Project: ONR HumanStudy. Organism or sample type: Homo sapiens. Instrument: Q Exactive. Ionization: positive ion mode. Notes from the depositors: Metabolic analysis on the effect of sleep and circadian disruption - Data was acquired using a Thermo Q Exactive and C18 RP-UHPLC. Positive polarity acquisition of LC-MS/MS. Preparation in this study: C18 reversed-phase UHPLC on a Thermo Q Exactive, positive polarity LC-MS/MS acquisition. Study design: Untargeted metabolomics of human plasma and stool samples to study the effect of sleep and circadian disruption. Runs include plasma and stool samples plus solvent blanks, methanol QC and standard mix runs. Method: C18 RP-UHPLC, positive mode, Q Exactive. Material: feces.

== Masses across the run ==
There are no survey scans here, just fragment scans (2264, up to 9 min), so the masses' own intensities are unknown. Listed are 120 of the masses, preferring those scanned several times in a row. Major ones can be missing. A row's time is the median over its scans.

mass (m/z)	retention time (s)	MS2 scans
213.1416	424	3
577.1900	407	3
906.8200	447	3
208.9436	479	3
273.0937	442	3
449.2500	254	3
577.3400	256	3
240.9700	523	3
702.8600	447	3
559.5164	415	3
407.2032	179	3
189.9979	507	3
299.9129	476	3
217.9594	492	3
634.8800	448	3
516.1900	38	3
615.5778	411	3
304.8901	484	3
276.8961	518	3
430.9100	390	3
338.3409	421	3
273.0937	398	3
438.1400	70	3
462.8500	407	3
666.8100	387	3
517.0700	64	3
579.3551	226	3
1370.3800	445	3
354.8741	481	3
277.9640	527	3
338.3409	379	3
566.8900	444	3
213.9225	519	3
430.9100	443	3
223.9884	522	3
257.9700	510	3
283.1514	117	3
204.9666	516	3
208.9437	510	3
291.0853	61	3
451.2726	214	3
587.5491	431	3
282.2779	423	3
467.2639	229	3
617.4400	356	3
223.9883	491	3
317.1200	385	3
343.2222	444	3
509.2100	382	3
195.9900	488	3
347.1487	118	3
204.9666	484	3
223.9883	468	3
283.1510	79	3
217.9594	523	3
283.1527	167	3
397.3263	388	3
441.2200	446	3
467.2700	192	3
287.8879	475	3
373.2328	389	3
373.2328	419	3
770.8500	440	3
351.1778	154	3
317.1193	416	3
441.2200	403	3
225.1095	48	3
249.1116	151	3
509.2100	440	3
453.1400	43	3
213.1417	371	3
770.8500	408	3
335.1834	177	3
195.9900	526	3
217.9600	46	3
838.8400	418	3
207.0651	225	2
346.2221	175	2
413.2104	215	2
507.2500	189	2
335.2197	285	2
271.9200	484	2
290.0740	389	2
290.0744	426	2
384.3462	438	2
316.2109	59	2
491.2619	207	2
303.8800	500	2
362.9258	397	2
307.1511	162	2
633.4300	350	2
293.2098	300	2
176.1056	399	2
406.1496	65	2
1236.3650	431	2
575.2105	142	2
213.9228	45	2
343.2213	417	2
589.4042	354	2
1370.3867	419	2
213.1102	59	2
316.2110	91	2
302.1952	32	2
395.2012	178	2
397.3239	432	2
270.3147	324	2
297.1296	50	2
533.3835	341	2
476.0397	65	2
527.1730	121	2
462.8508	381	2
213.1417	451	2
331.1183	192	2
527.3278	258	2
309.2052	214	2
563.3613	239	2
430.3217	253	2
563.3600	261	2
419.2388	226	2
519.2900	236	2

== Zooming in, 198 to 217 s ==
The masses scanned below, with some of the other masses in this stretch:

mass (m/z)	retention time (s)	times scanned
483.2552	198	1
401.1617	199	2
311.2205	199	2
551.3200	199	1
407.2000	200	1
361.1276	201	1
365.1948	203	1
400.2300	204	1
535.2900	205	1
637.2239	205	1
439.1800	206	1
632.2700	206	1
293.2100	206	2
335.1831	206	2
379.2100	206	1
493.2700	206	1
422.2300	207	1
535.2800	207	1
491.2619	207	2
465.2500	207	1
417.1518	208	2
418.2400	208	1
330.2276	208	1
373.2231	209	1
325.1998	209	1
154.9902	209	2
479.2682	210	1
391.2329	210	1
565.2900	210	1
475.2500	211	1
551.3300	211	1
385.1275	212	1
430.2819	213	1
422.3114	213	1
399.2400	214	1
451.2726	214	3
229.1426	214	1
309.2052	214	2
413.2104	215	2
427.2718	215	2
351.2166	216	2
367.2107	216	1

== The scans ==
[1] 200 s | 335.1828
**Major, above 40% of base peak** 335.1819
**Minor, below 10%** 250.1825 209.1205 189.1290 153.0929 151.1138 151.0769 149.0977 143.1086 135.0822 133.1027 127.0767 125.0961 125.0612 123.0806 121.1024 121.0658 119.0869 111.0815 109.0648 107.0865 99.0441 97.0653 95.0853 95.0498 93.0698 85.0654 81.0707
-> Ion C17H28NaO5+, likely [M+Na]+ of C17H28O5; structure open. A better scan would help confirm this.

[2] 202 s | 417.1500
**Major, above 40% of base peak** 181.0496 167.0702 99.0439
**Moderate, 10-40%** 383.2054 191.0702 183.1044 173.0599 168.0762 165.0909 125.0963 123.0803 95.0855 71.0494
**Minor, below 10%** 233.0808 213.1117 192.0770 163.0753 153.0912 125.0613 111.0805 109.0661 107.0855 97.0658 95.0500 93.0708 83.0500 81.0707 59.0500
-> Composition C22H25O8+; not identified further.

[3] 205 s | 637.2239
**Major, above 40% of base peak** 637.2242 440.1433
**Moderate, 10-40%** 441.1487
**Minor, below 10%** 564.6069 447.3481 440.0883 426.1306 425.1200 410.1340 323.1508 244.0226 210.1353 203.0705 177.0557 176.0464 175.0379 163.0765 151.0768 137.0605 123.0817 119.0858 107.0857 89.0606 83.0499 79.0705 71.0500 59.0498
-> Tentatively COc1ccc(C(O)C(CO)Oc2c(OC)cc(C3OCC4C(c5cc(OC)c(O)c(OC)c5)OCC34)cc2OC)cc1O or a related isomer (C32H38O12, [M+Na]+).

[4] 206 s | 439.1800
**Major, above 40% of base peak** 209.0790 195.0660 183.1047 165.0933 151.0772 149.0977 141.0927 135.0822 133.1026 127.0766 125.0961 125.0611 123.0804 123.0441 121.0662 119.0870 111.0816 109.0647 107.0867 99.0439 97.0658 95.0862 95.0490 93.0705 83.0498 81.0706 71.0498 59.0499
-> By mass alone: 125.0611 C7H9O2+, 107.0867 C8H11+, 95.0862 C7H11+, 81.0706 C6H9+, 59.0499 C3H7O+. Formula candidates: C23H27N4O3S+, score 0.13. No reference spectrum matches.

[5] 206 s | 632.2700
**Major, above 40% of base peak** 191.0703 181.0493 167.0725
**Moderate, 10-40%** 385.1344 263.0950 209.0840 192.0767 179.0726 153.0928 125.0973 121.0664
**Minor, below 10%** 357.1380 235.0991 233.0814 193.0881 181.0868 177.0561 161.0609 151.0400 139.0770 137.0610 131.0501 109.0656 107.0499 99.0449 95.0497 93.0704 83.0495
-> Comes out with scan 3, and the two masses fit one molecule, C32H38O12, as [M+Na]+ there and [M+NH4]+ here. So this ion is probably C32H42NO12+.

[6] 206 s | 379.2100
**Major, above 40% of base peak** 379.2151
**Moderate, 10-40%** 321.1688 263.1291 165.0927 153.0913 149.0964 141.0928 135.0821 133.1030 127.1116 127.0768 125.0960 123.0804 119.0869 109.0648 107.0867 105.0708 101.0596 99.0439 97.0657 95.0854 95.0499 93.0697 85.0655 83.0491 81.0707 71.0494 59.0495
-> By mass alone: 127.0768 C7H11O2+, 107.0867 C8H11+, 81.0707 C6H9+, 59.0495 C3H7O+. Formula candidates: C21H31O6+, score 0.47. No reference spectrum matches.

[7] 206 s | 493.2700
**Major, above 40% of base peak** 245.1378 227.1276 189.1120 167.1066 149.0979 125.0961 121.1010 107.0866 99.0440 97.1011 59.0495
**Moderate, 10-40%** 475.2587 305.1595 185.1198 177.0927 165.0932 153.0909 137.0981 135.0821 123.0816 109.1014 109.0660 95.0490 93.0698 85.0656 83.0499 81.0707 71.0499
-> Losses from the precursor: H2O to 475.2587. By mass alone: 109.1014 C8H13+, 107.0866 C8H11+, 97.1011 C7H13+, 81.0707 C6H9+, 59.0495 C3H7O+. Formula candidates: C29H37N2O5+, score 0.21; C26H41N2O5S+, score 0.17. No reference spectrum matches.

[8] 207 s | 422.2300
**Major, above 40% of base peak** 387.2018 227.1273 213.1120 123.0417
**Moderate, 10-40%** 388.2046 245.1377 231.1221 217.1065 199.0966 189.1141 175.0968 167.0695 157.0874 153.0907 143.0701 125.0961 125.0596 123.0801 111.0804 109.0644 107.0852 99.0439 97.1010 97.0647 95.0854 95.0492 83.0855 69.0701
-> By mass alone: 97.1010 C7H13+, 83.0855 C6H11+, 69.0701 C5H9+. No formula scored well. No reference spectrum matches.

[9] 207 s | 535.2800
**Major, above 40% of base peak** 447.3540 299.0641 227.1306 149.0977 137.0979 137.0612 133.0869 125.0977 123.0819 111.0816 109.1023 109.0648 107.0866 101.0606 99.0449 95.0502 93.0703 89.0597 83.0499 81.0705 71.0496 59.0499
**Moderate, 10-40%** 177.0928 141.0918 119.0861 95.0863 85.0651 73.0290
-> By mass alone: 109.1023 C8H13+, 107.0866 C8H11+, 89.0597 C4H9O2+, 81.0705 C6H9+, 59.0499 C3H7O+. No formula scored well. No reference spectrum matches.

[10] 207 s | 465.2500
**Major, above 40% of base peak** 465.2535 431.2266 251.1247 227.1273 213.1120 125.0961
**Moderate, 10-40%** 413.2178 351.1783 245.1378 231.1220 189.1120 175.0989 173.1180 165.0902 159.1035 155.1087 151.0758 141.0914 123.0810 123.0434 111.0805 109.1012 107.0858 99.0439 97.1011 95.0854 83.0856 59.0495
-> By mass alone: 107.0858 C8H11+, 97.1011 C7H13+, 83.0856 C6H11+, 59.0495 C3H7O+. No formula scored well. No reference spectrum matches.

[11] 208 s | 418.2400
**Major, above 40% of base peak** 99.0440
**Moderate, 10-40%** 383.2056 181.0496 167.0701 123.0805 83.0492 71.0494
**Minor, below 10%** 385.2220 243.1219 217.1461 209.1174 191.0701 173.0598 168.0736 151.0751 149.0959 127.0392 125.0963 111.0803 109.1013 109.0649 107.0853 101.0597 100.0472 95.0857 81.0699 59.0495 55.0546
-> Ion C20H36NO8+, likely [M+NH4]+ of C20H32O8; structure open.

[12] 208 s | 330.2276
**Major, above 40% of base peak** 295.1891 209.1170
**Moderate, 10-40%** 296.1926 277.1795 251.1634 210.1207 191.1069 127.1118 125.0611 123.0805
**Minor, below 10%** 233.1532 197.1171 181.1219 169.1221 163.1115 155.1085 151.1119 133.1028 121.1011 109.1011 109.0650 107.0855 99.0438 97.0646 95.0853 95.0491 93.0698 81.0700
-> Comes out with scan 1, and together they fit one molecule, C17H28O5, as [M+Na]+ there and [M+NH4]+ here. So this ion is probably C17H32NO5+.

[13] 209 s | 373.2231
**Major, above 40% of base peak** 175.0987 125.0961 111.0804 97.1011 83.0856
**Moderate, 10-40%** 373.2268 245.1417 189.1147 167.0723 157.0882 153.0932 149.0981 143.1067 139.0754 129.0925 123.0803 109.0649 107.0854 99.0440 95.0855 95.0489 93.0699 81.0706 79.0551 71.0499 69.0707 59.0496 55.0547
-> Tentative composition C19H33O7+. A better scan would help confirm this.

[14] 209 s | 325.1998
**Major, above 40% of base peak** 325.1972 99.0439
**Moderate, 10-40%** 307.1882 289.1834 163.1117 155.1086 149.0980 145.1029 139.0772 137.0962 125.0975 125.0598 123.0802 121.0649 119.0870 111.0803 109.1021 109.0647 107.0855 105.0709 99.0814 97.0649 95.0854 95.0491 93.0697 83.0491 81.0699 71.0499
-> Composition C18H29O5+; not identified further.

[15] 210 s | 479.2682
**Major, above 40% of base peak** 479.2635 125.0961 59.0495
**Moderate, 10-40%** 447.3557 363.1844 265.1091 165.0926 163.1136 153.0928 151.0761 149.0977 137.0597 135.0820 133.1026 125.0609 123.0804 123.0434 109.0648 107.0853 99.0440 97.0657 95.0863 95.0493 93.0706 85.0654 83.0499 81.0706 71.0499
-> By mass alone: 95.0863 C7H11+, 93.0706 C7H9+, 81.0706 C6H9+, 59.0495 C3H7O+. No formula scored well. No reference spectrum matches.

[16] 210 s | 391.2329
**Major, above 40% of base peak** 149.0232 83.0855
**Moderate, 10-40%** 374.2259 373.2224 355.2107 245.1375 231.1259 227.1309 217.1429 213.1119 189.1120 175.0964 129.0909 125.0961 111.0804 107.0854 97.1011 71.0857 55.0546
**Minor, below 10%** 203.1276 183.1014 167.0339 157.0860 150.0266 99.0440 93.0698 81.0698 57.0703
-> Losses from the precursor: H2O to 373.2224, 2 H2O to 355.2107. Tentative composition C19H35O8+.

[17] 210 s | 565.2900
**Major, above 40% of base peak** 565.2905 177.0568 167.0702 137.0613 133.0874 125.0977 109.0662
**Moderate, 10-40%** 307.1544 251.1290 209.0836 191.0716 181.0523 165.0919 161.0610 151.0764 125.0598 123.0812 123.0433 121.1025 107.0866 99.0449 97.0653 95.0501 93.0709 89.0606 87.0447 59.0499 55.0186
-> By mass alone: 109.0662 C7H9O+, 107.0866 C8H11+, 89.0606 C4H9O2+, 87.0447 C4H7O2+, 59.0499 C3H7O+. No formula scored well. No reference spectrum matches.

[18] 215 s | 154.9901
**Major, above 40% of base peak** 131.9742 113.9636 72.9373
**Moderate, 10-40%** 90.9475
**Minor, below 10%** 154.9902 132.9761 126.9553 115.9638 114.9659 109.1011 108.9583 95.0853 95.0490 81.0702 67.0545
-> Likely inorganic or metal-containing ion.

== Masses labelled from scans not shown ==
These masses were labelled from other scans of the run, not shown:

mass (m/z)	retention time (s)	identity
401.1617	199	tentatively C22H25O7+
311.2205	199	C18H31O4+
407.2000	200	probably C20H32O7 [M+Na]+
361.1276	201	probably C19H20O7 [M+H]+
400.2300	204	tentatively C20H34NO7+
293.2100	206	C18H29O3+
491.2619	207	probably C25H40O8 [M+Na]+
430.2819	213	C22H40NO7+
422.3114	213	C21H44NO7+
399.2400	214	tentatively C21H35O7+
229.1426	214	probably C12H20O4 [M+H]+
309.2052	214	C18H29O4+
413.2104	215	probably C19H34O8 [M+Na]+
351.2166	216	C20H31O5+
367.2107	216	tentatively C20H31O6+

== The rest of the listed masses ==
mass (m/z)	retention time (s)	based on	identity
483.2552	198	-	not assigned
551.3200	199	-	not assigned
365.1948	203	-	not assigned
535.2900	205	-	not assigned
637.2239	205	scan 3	tentatively COc1ccc(C(O)C(CO)Oc2c(OC)cc(C3OCC4C(c5cc(OC)c(O)c(OC)c5)OCC34)cc2OC)cc1O or an isomer, C32H38O12 [M+Na]+
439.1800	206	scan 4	not assigned
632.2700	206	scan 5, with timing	probably [M+NH4]+ of the molecule that gives 637.2239 (C32H38O12)
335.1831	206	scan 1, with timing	probably [M+Na]+ of the molecule that gives 330.2276 (C17H28O5)
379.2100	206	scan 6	not assigned
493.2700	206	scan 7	not assigned
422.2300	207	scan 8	not assigned
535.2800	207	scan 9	not assigned
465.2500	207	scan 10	not assigned
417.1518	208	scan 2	C22H25O8+
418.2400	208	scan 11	probably C20H32O8 [M+NH4]+
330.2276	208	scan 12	probably C17H28O5 [M+NH4]+ (the spectrum may be mixed)
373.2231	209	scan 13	tentatively C19H33O7+
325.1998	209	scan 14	C18H29O5+
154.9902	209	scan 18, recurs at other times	probably an inorganic or metal-containing ion (perhaps background, or a peak's tail)
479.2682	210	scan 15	not assigned
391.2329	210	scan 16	tentatively C19H35O8+
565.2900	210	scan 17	not assigned
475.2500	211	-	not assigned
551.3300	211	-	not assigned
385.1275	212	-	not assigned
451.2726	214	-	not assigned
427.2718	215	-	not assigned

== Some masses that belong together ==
- At 205 s, 2 masses probably come from one molecule, tentatively COc1ccc(C(O)C(CO)Oc2c(OC)cc(C3OCC4C(c5cc(OC)c(O)c(OC)c5)OCC34)cc2OC)cc1O or an isomer (C32H38O12): 637.2239 [M+Na]+ and 632.2700 [M+NH4]+.
- At 208 s, 2 masses probably come from one molecule, C17H28O5: 330.2276 [M+NH4]+ and 335.1831 [M+Na]+.